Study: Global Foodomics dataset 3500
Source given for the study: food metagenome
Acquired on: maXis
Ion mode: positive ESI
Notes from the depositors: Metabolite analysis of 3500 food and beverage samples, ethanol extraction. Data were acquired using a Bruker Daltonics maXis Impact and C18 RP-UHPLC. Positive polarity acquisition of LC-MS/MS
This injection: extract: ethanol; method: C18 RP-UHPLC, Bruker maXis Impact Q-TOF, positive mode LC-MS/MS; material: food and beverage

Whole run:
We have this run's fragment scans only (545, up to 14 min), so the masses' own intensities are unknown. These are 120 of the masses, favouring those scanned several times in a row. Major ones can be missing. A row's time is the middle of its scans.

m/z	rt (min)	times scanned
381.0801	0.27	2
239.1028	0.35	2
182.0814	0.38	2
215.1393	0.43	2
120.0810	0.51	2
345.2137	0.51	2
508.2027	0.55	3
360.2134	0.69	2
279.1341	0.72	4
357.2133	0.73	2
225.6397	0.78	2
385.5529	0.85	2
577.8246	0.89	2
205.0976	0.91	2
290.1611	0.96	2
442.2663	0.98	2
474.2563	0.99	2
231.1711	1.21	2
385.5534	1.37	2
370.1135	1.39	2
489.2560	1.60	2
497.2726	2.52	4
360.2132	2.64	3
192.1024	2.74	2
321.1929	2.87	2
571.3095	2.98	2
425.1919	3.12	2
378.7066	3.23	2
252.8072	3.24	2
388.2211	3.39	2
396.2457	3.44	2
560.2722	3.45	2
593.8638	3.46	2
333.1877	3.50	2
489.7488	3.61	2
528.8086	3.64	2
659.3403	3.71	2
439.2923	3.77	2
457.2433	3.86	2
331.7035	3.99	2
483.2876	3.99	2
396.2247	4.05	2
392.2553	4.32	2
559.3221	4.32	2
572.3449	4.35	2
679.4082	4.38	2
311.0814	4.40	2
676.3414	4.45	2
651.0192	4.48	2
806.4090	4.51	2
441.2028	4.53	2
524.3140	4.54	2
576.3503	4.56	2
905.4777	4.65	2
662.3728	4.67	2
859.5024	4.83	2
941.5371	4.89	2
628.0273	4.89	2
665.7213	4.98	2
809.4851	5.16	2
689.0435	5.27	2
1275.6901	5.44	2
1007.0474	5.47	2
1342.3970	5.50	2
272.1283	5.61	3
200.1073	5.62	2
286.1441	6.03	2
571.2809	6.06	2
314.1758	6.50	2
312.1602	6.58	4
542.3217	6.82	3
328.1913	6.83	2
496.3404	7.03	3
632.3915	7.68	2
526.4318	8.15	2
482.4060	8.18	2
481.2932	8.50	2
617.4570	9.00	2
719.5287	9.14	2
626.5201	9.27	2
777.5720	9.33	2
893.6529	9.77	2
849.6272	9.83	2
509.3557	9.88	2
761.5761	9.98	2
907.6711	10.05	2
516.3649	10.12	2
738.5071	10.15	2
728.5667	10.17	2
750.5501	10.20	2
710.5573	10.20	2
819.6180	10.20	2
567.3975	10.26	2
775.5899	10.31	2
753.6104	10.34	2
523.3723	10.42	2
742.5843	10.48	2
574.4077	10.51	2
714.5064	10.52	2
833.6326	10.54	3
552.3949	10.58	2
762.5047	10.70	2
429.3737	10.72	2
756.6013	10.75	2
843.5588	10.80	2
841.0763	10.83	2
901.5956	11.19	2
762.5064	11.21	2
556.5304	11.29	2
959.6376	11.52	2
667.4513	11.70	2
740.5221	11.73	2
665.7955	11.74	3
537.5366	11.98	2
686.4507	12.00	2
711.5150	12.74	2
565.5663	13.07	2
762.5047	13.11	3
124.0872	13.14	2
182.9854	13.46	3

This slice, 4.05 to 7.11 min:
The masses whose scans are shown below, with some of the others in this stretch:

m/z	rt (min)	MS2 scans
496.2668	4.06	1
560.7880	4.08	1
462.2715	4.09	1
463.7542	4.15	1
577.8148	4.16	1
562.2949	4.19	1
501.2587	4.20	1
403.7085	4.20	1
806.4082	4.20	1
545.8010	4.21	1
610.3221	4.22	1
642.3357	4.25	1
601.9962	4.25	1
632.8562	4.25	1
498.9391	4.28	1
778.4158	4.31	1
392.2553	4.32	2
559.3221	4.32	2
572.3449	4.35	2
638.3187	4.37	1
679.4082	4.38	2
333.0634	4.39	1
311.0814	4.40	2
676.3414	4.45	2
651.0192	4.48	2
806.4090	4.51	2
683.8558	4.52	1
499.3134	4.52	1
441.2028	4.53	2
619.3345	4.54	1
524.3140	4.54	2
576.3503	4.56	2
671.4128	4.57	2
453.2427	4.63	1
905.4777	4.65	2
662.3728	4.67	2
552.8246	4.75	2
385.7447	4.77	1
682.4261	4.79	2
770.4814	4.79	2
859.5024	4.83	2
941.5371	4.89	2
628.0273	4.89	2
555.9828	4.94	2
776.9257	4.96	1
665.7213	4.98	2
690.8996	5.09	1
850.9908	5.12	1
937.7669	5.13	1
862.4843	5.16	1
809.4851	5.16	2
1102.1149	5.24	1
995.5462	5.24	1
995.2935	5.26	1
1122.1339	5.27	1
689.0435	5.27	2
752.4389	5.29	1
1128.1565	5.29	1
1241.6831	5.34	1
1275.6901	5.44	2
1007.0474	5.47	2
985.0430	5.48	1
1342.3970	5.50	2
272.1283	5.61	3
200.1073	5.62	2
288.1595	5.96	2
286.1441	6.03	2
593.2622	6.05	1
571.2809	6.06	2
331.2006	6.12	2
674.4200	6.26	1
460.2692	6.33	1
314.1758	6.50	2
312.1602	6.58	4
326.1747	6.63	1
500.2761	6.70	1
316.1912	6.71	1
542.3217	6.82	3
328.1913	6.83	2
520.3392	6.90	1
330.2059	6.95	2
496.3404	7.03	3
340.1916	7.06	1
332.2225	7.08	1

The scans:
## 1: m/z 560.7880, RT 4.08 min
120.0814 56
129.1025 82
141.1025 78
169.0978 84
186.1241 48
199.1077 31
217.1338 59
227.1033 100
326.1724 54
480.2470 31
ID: Fragments with one fitting formula: 169.0978 C8H13N2O2+, 120.0814 C8H10N+. No formula scored well. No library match.

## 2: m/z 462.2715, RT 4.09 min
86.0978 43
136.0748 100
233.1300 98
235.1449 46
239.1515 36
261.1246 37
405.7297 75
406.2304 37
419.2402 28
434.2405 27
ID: Losses from the precursor: C2H4 to 434.2405. No formula scored well. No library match.

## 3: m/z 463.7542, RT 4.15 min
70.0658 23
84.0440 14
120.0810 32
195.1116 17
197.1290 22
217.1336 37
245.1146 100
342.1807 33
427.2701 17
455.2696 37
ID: Fragments with one fitting formula: 120.0810 C8H10N+, 84.0440 C4H6NO+, 70.0658 C4H8N+. No formula scored well. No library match.

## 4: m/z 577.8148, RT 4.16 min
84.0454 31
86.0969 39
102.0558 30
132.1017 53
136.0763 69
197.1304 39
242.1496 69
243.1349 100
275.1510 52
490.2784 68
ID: Fragments with one fitting formula: 136.0763 C8H10NO+, 102.0558 C4H8NO2+, 86.0969 C5H12N+, 84.0454 C4H6NO+. No formula scored well. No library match.

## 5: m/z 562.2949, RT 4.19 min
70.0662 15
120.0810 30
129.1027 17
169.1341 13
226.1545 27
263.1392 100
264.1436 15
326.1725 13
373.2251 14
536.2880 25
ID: Fragments with one fitting formula: 169.1341 C9H17N2O+, 129.1027 C6H13N2O+, 120.0810 C8H10N+. No formula scored well. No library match.

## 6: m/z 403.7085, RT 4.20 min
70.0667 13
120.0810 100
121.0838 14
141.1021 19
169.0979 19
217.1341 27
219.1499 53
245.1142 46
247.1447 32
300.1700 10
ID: Fragments with one fitting formula: 169.0979 C8H13N2O2+, 120.0810 C8H10N+. No formula scored well. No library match.

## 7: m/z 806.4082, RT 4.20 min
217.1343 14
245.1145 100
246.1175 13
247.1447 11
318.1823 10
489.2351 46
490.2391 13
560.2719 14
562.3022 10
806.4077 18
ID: Tentatively CC(NC(=O)C(NC(=O)C(N)Cc1ccccc1)C(C)C)C(=O)N1CCCC1C(=O)NC(Cc1ccccc1)C(=O)N1CCCC1C(=O)NC(CCC(=O)O)C(=O)O or a related isomer (C41H55N7O10, [M+H]+). Likely class: Carboxylic acids and derivatives.
Fragment ions: m/z 217.1343 C13H17N2O+ | m/z 247.1447 C14H19N2O2+ | m/z 318.1823 C17H24N3O3+ | m/z 489.2351 C24H33N4O7+ | m/z 806.4077 C41H56N7O10+ precursor

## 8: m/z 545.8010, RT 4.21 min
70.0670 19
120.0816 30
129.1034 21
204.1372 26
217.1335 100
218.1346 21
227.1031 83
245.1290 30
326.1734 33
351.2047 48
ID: Fragments with one fitting formula: 129.1034 C6H13N2O+, 120.0816 C8H10N+. No formula scored well. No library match.

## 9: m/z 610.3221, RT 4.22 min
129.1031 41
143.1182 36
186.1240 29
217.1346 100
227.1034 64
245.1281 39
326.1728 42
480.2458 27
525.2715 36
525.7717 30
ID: Fragments with one fitting formula: 129.1031 C6H13N2O+. No formula scored well. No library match.

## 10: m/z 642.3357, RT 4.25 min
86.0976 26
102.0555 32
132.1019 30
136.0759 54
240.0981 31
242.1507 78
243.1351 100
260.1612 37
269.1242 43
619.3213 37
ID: Fragments with one fitting formula: 102.0555 C4H8NO2+. No formula scored well. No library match.

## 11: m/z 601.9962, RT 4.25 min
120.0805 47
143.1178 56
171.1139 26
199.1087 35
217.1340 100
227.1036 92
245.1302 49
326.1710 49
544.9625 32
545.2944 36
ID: Fragments with one fitting formula: 120.0805 C8H10N+. No formula scored well. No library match.

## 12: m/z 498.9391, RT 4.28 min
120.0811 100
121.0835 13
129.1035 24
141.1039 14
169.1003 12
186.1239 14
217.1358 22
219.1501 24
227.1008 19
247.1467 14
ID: Fragments with one fitting formula: 120.0811 C8H10N+. No formula scored well. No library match.

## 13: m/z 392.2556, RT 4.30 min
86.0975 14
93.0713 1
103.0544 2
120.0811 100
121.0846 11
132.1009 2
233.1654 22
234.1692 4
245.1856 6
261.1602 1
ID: Tentatively Phe-Leu-Ile, CCC(C)C(NC(=O)C(CC(C)C)NC(=O)C(N)Cc1ccccc1)C(=O)O or a related isomer (C21H33N3O4, [M+H]+). Likely class: Polypeptides.
Fragment ions: m/z 86.0975 C5H12N+ | m/z 120.0811 C8H10N+ | m/z 233.1654 C14H21N2O+ | m/z 245.1856 C12H25N2O3+

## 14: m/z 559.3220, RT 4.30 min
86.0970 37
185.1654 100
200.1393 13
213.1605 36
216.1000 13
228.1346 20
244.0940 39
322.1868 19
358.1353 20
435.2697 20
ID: Fragments with one fitting formula: 86.0970 C5H12N+. No formula scored well. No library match.

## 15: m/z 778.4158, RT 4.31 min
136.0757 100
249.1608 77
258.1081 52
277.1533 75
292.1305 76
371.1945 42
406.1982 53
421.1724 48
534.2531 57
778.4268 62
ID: Tentatively CCC(C)C(N)C(=O)NC(C(=O)NC(Cc1ccc(O)cc1)C(=O)N1CCCC1C(=O)NC(Cc1c[nH]c2ccccc12)C(=O)NC(C(=O)O)C(C)O)C(C)C or a related isomer (C40H55N7O9, [M+H]+). Likely class: Polypeptides. A better scan would help confirm this.
Fragment ions: m/z 136.0757 C8H10NO+ | m/z 249.1608 C14H21N2O2+ | m/z 371.1945 C16H27N4O6+ | m/z 534.2531 C31H36NO7+
Possible structures for C40H55N7O9 [M+H]+ (probability): 0.19 CCC(C)C(N)C(=O)NC(C(=O)NC(Cc1ccc(O)cc1)C(=O)N1CCCC1C(=O)NC(Cc1c[nH]c2ccccc12)C(=O)NC(C(=O)O)C(C)O)C(C)C | 0.81 something else

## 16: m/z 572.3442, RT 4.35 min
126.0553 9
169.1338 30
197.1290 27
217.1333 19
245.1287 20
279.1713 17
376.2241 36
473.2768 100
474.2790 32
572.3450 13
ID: Tentatively CC(C)CC(NC(=O)C(Cc1ccccc1)NC(=O)C1CCCN1C(=O)C1CCCN1C(=O)C(N)C(C)C)C(=O)O or a related isomer (C30H45N5O6, [M+H]+). Likely class: Polypeptides.
Fragment ions: m/z 126.0553 C6H8NO2+ | m/z 169.1338 C9H17N2O+ | m/z 197.1290 C10H17N2O2+ | m/z 217.1333 C13H17N2O+ | m/z 245.1287 C14H17N2O2+ | m/z 279.1713 C15H23N2O3+ | m/z 376.2241 C20H30N3O4+ | m/z 473.2768 C25H37N4O5+ loss of C5H9NO | m/z 572.3450 C30H46N5O6+ precursor

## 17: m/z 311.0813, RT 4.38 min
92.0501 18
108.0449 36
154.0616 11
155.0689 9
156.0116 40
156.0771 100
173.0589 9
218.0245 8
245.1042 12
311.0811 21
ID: Likely Sulfadimethoxine, COc1cc(NS(=O)(=O)c2ccc(N)cc2)nc(OC)n1 (C12H14N4O4S, [M+H]+). Likely class: Benzene and substituted derivatives.
Fragment ions: m/z 92.0501 C6H6N+ (*c1ccc(N)cc1) | m/z 108.0449 C6H6NO+ | m/z 154.0616 C6H8N3O2+ (*Nc1cc(OC)nc(OC)n1) | m/z 156.0116 C6H6NO2S+ (*S(=O)(=O)c1ccc(N)cc1) | m/z 156.0771 C6H10N3O2+ (*Nc1cc(OC)nc(OC)n1) | m/z 218.0245 C6H8N3O4S+ (*S(=O)(=O)Nc1cc(OC)nc(OC)n1) | m/z 245.1042 C12H13N4O2+ loss of H2O2S | m/z 311.0811 C12H15N4O4S+ precursor
Possible structures for C12H14N4O4S [M+H]+ (probability): 0.79 Sulfadimethoxine, COc1cc(NS(=O)(=O)c2ccc(N)cc2)nc(OC)n1 | 0.09 sulphamoprine, COc1cc(OC)nc(NS(=O)(=O)c2ccc(N)cc2)n1 | 0.05 Sulfadoxine, COc1ncnc(NS(=O)(=O)c2ccc(N)cc2)c1OC | 0.07 something else

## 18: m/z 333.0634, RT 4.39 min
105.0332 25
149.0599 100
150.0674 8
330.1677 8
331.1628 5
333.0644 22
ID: Comes out with scan 17, and the two masses fit one molecule, C12H14N4O4S, as [M+H]+ there and [M+Na]+ here. Likely Sulfadimethoxine, COc1cc(NS(=O)(=O)c2ccc(N)cc2)nc(OC)n1 (C12H14N4O4S, [M+Na]+). Another ion of the same compound would help confirm this.
Fragment ions: m/z 105.0332 C7H5O+ | m/z 149.0599 C9H9O2+ | m/z 150.0674 C7H8N3O+ | m/z 333.0644 C12H14N4NaO4S+ precursor

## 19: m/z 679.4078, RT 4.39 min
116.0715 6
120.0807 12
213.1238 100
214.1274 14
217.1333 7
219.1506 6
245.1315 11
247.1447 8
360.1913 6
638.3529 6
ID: Fragments with one fitting formula: 120.0807 C8H10N+, 116.0715 C5H10NO2+. No formula scored well. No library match.

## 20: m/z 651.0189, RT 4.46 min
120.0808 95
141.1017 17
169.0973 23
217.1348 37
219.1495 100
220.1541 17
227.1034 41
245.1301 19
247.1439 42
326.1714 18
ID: Fragments with one fitting formula: 120.0808 C8H10N+. No formula scored well. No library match.

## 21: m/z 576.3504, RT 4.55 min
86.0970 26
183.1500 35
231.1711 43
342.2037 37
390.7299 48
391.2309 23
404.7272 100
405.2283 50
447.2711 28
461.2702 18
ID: Fragments with one fitting formula: 86.0970 C5H12N+. No formula scored well. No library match.

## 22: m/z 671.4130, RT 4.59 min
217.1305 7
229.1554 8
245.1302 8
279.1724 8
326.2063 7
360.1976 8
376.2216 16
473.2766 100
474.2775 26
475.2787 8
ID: Tentatively CC(C)CC(NC(=O)C(Cc1ccccc1)NC(=O)C1CCCN1C(=O)C1CCCN1C(=O)C(NC(=O)C(N)C(C)C)C(C)C)C(=O)O or a related isomer (C35H54N6O7, [M+H]+). Likely class: Polypeptides.
Fragment ions: m/z 217.1305 C8H17N4O3+ | m/z 229.1554 C11H21N2O3+ | m/z 245.1302 C14H17N2O2+ | m/z 279.1724 C15H23N2O3+ | m/z 360.1976 C24H26NO2+ | m/z 473.2766 C25H37N4O5+

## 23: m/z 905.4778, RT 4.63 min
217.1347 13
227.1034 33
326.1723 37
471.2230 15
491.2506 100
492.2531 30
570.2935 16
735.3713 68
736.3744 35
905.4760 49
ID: Likely CC(NC(=O)C(N)C(C)C)C(=O)N1CCCC1C(=O)NC(Cc1ccccc1)C(=O)N1CCCC1C(=O)NC(CCC(=O)O)C(=O)NC(C(=O)NC(Cc1ccccc1)C(=O)O)C(C)C or a close isomer (C46H64N8O11, [M+H]+). Likely class: Carboxylic acids and derivatives.
Fragment ions: m/z 217.1347 C13H17N2O+ | m/z 227.1034 C10H15N2O4+ | m/z 905.4760 C46H65N8O11+ precursor

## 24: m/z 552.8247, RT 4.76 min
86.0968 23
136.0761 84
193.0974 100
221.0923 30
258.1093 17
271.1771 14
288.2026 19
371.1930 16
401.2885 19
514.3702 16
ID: Fragments with one fitting formula: 136.0761 C8H10NO+, 86.0968 C5H12N+. No formula scored well. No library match.

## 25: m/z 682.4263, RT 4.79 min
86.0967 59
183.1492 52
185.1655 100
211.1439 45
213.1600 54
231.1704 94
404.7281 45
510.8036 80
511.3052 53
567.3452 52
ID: Fragments with one fitting formula: 86.0967 C5H12N+. No formula scored well. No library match.

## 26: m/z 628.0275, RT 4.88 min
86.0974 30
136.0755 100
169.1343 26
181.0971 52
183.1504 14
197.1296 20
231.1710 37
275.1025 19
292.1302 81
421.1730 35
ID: Fragments with one fitting formula: 169.1343 C9H17N2O+, 86.0974 C5H12N+. No formula scored well. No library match.

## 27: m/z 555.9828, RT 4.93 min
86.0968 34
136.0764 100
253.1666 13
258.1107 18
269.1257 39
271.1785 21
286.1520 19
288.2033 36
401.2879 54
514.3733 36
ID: Fragments with one fitting formula: 136.0764 C8H10NO+, 86.0968 C5H12N+. No formula scored well. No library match.

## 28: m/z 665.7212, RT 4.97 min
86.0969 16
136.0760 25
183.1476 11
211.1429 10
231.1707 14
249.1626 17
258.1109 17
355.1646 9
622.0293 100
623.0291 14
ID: Fragments with one fitting formula: 86.0969 C5H12N+. No formula scored well. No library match.

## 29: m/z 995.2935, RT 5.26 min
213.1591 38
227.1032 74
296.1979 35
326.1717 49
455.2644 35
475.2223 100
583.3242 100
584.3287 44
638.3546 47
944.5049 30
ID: No formula scored well. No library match.

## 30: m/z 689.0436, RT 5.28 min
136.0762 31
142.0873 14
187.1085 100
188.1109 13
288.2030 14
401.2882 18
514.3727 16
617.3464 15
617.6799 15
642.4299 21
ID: Fragments with one fitting formula: 142.0873 C7H12NO2+, 136.0762 C8H10NO+. No formula scored well. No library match.

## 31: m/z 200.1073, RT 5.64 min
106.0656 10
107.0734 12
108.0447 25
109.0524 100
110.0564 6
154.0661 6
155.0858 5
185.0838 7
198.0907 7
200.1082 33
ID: Tentatively 3-(4-methylanilino)phenol, Cc1ccc(Nc2cccc(O)c2)cc1 or a related isomer (C13H13NO, [M+H]+). Likely class: Benzene and substituted derivatives.
Fragment ions: m/z 106.0656 C7H8N+ loss of C6H6O | m/z 107.0734 C7H9N+• | m/z 108.0447 C6H6NO+ loss of C7H8 | m/z 109.0524 C6H7NO+• | m/z 154.0661 C11H8N+ loss of C2H6O | m/z 155.0858 C12H11+ loss of CH3NO | m/z 200.1082 C13H14NO+ precursor

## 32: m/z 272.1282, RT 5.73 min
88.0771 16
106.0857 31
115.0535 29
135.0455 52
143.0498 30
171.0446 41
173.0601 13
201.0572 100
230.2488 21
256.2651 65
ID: Ion formula C16H18NO3+; adduct and structure open. A better scan would help confirm this.

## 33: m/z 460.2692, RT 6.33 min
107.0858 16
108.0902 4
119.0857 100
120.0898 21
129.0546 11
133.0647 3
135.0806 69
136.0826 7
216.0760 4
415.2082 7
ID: Fragments with one fitting formula: 119.0857 C9H11+, 107.0858 C8H11+. No formula scored well. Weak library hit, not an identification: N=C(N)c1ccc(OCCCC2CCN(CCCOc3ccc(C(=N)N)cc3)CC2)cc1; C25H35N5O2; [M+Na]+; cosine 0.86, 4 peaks.

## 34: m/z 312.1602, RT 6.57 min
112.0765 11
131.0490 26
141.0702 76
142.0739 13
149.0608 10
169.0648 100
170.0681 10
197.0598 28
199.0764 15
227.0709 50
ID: Likely Piperettine, O=C(C=CC=CC=Cc1ccc2c(c1)OCO2)N1CCCCC1 (C19H21NO3, [M+H]+). Likely class: Benzodioxoles.
Fragment ions: m/z 112.0765 C6H10NO+ (*C(=O)N1CCCCC1) | m/z 131.0490 C9H7O+ | m/z 141.0702 C11H9+ | m/z 149.0608 C9H9O2+ (*C=Cc1ccc2c(c1)OCO2) | m/z 169.0648 C12H9O+ | m/z 197.0598 C13H9O2+ | m/z 199.0764 C13H11O2+ (*C=CC=CC=Cc1ccc2c(c1)OCO2) | m/z 227.0709 C14H11O3+ (*C(=O)C=CC=CC=Cc1ccc2c(c1)OCO2)
Possible structures for C19H21NO3 [M+H]+ (probability): 0.71 Piperettine, O=C(C=CC=CC=Cc1ccc2c(c1)OCO2)N1CCCCC1 | 0.29 something else

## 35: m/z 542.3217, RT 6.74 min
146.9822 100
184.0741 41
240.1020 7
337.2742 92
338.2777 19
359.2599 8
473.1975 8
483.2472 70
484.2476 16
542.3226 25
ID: Likely formula C26H50NO7P ([M+Na]+, ion C26H50NNaO7P+). Likely class: Glycerophospholipids.
Fragment ions: m/z 146.9822 C2H5NaO4P+ | m/z 240.1020 C15H14NO2+ | m/z 337.2742 C21H37O3+ | m/z 359.2599 C23H35O3+ | m/z 483.2472 C23H41NaO7P+ loss of C3H9N | m/z 542.3226 C26H50NNaO7P+ precursor

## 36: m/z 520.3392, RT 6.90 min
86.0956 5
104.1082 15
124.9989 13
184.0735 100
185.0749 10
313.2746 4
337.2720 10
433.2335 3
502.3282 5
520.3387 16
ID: Appears at about the same time as scan 35, and the two masses fit one molecule, C26H50NO7P, as [M+Na]+ there and [M+H]+ here. LPC 18:2, C26H50NO7P, [M+H]+; lysophosphatidylcholine by its class-specific fragments.
Fragment ions: m/z 104.1082 C5H14NO+ | m/z 184.0735 C5H15NO4P+ | m/z 502.3282 C26H49NO6P+ loss of H2O | m/z 520.3387 C26H51NO7P+ precursor

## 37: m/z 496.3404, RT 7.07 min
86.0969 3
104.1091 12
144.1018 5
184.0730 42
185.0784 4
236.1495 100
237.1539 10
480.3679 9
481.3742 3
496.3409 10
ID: Ion formula C24H51NO7P+; adduct and structure open.

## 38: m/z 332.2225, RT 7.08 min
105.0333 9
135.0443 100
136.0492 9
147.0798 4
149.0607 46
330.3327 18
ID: Tentative composition C20H30NO3+. Likely class: Benzodioxoles.
Fragment ions: m/z 105.0333 C7H5O+ | m/z 135.0443 C8H7O2+ | m/z 149.0607 C9H9O2+

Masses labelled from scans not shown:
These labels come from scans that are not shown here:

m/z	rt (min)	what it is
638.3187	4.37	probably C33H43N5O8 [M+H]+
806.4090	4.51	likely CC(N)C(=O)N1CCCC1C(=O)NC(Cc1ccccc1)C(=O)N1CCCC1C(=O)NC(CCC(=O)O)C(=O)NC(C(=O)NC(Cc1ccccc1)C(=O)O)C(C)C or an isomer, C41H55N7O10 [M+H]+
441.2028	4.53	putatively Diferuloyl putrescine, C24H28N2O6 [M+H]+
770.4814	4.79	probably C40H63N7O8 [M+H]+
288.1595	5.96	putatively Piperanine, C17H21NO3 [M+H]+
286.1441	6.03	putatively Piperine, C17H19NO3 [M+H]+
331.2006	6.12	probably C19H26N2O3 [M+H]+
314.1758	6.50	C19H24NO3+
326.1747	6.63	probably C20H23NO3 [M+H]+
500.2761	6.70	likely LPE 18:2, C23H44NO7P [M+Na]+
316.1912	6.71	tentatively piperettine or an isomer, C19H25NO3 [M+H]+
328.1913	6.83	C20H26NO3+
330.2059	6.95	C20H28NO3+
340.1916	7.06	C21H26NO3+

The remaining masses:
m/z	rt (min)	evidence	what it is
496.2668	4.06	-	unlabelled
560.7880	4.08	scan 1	unlabelled
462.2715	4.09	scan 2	unlabelled
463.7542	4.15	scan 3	unlabelled
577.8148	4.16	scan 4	unlabelled
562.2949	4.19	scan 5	unlabelled
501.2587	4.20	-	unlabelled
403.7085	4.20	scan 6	unlabelled
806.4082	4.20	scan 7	tentatively CC(NC(=O)C(NC(=O)C(N)Cc1ccccc1)C(C)C)C(=O)N1CCCC1C(=O)NC(Cc1ccccc1)C(=O)N1CCCC1C(=O)NC(CCC(=O)O)C(=O)O or an isomer, C41H55N7O10 [M+H]+
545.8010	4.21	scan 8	unlabelled
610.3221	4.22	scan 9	unlabelled
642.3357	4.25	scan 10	unlabelled
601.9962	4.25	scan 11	unlabelled
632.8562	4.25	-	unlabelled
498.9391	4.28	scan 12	unlabelled
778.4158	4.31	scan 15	tentatively CCC(C)C(N)C(=O)NC(C(=O)NC(Cc1ccc(O)cc1)C(=O)N1CCCC1C(=O)NC(Cc1c[nH]c2ccccc12)C(=O)NC(C(=O)O)C(C)O)C(C)C or an isomer, C40H55N7O9 [M+H]+
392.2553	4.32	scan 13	tentatively Phe-Leu-Ile or an isomer, C21H33N3O4 [M+H]+
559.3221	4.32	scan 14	unlabelled
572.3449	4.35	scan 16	tentatively CC(C)CC(NC(=O)C(Cc1ccccc1)NC(=O)C1CCCN1C(=O)C1CCCN1C(=O)C(N)C(C)C)C(=O)O or an isomer, C30H45N5O6 [M+H]+
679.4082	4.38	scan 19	unlabelled
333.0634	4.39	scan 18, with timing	probably [M+Na]+ of the molecule that gives 311.0814 (likely Sulfadimethoxine), often an added standard
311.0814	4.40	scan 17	likely Sulfadimethoxine, C12H14N4O4S [M+H]+, often an added standard
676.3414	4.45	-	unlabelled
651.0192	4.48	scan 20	unlabelled
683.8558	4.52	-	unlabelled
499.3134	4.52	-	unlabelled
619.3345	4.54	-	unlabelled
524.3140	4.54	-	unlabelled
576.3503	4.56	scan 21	unlabelled
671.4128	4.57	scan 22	tentatively CC(C)CC(NC(=O)C(Cc1ccccc1)NC(=O)C1CCCN1C(=O)C1CCCN1C(=O)C(NC(=O)C(N)C(C)C)C(C)C)C(=O)O or an isomer, C35H54N6O7 [M+H]+
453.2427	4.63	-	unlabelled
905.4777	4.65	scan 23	likely CC(NC(=O)C(N)C(C)C)C(=O)N1CCCC1C(=O)NC(Cc1ccccc1)C(=O)N1CCCC1C(=O)NC(CCC(=O)O)C(=O)NC(C(=O)NC(Cc1ccccc1)C(=O)O)C(C)C or an isomer, C46H64N8O11 [M+H]+
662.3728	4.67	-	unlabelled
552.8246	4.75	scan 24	unlabelled
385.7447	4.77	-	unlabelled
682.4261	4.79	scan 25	unlabelled
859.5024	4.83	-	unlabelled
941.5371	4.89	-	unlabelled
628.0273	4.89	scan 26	unlabelled
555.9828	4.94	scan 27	unlabelled
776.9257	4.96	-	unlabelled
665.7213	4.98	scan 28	unlabelled
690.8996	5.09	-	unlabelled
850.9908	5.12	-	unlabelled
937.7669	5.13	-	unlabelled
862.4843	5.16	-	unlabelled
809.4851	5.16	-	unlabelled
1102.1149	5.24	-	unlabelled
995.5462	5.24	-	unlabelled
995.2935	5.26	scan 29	unlabelled
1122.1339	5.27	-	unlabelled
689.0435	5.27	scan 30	unlabelled
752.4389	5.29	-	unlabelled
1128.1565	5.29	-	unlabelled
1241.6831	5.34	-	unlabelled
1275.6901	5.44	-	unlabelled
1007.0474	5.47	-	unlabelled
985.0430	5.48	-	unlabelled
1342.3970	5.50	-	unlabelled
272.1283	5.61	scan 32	probably C16H18NO3+
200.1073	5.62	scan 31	tentatively 3-(4-methylanilino)phenol or an isomer, C13H13NO [M+H]+
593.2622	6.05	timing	probably [2M+Na]+ of the molecule that gives 286.1441 (putatively Piperine)
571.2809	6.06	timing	probably [2M+H]+ of the molecule that gives 286.1441 (putatively Piperine)
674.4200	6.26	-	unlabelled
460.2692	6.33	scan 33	unlabelled
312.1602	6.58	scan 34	likely Piperettine, C19H21NO3 [M+H]+
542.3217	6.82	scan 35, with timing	probably [M+Na]+ of the molecule that gives 520.3392 (LPC 18:2)
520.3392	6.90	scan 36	LPC 18:2, C26H50NO7P [M+H]+
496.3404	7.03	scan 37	probably C24H51NO7P+
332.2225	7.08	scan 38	tentatively C20H30NO3+

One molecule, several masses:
- At 4.40 min, 2 masses probably come from one molecule, likely Sulfadimethoxine (C12H14N4O4S), often an added standard: 311.0814 [M+H]+ and 333.0634 [M+Na]+.
- At 6.03 min, 3 masses probably come from one molecule, putatively Piperine (C17H19NO3): 286.1441 [M+H]+, 571.2809 [2M+H]+ and 593.2622 [2M+Na]+.
- At 6.90 min, 2 masses probably come from one molecule, LPC 18:2 (C26H50NO7P): 520.3392 [M+H]+ and 542.3217 [M+Na]+.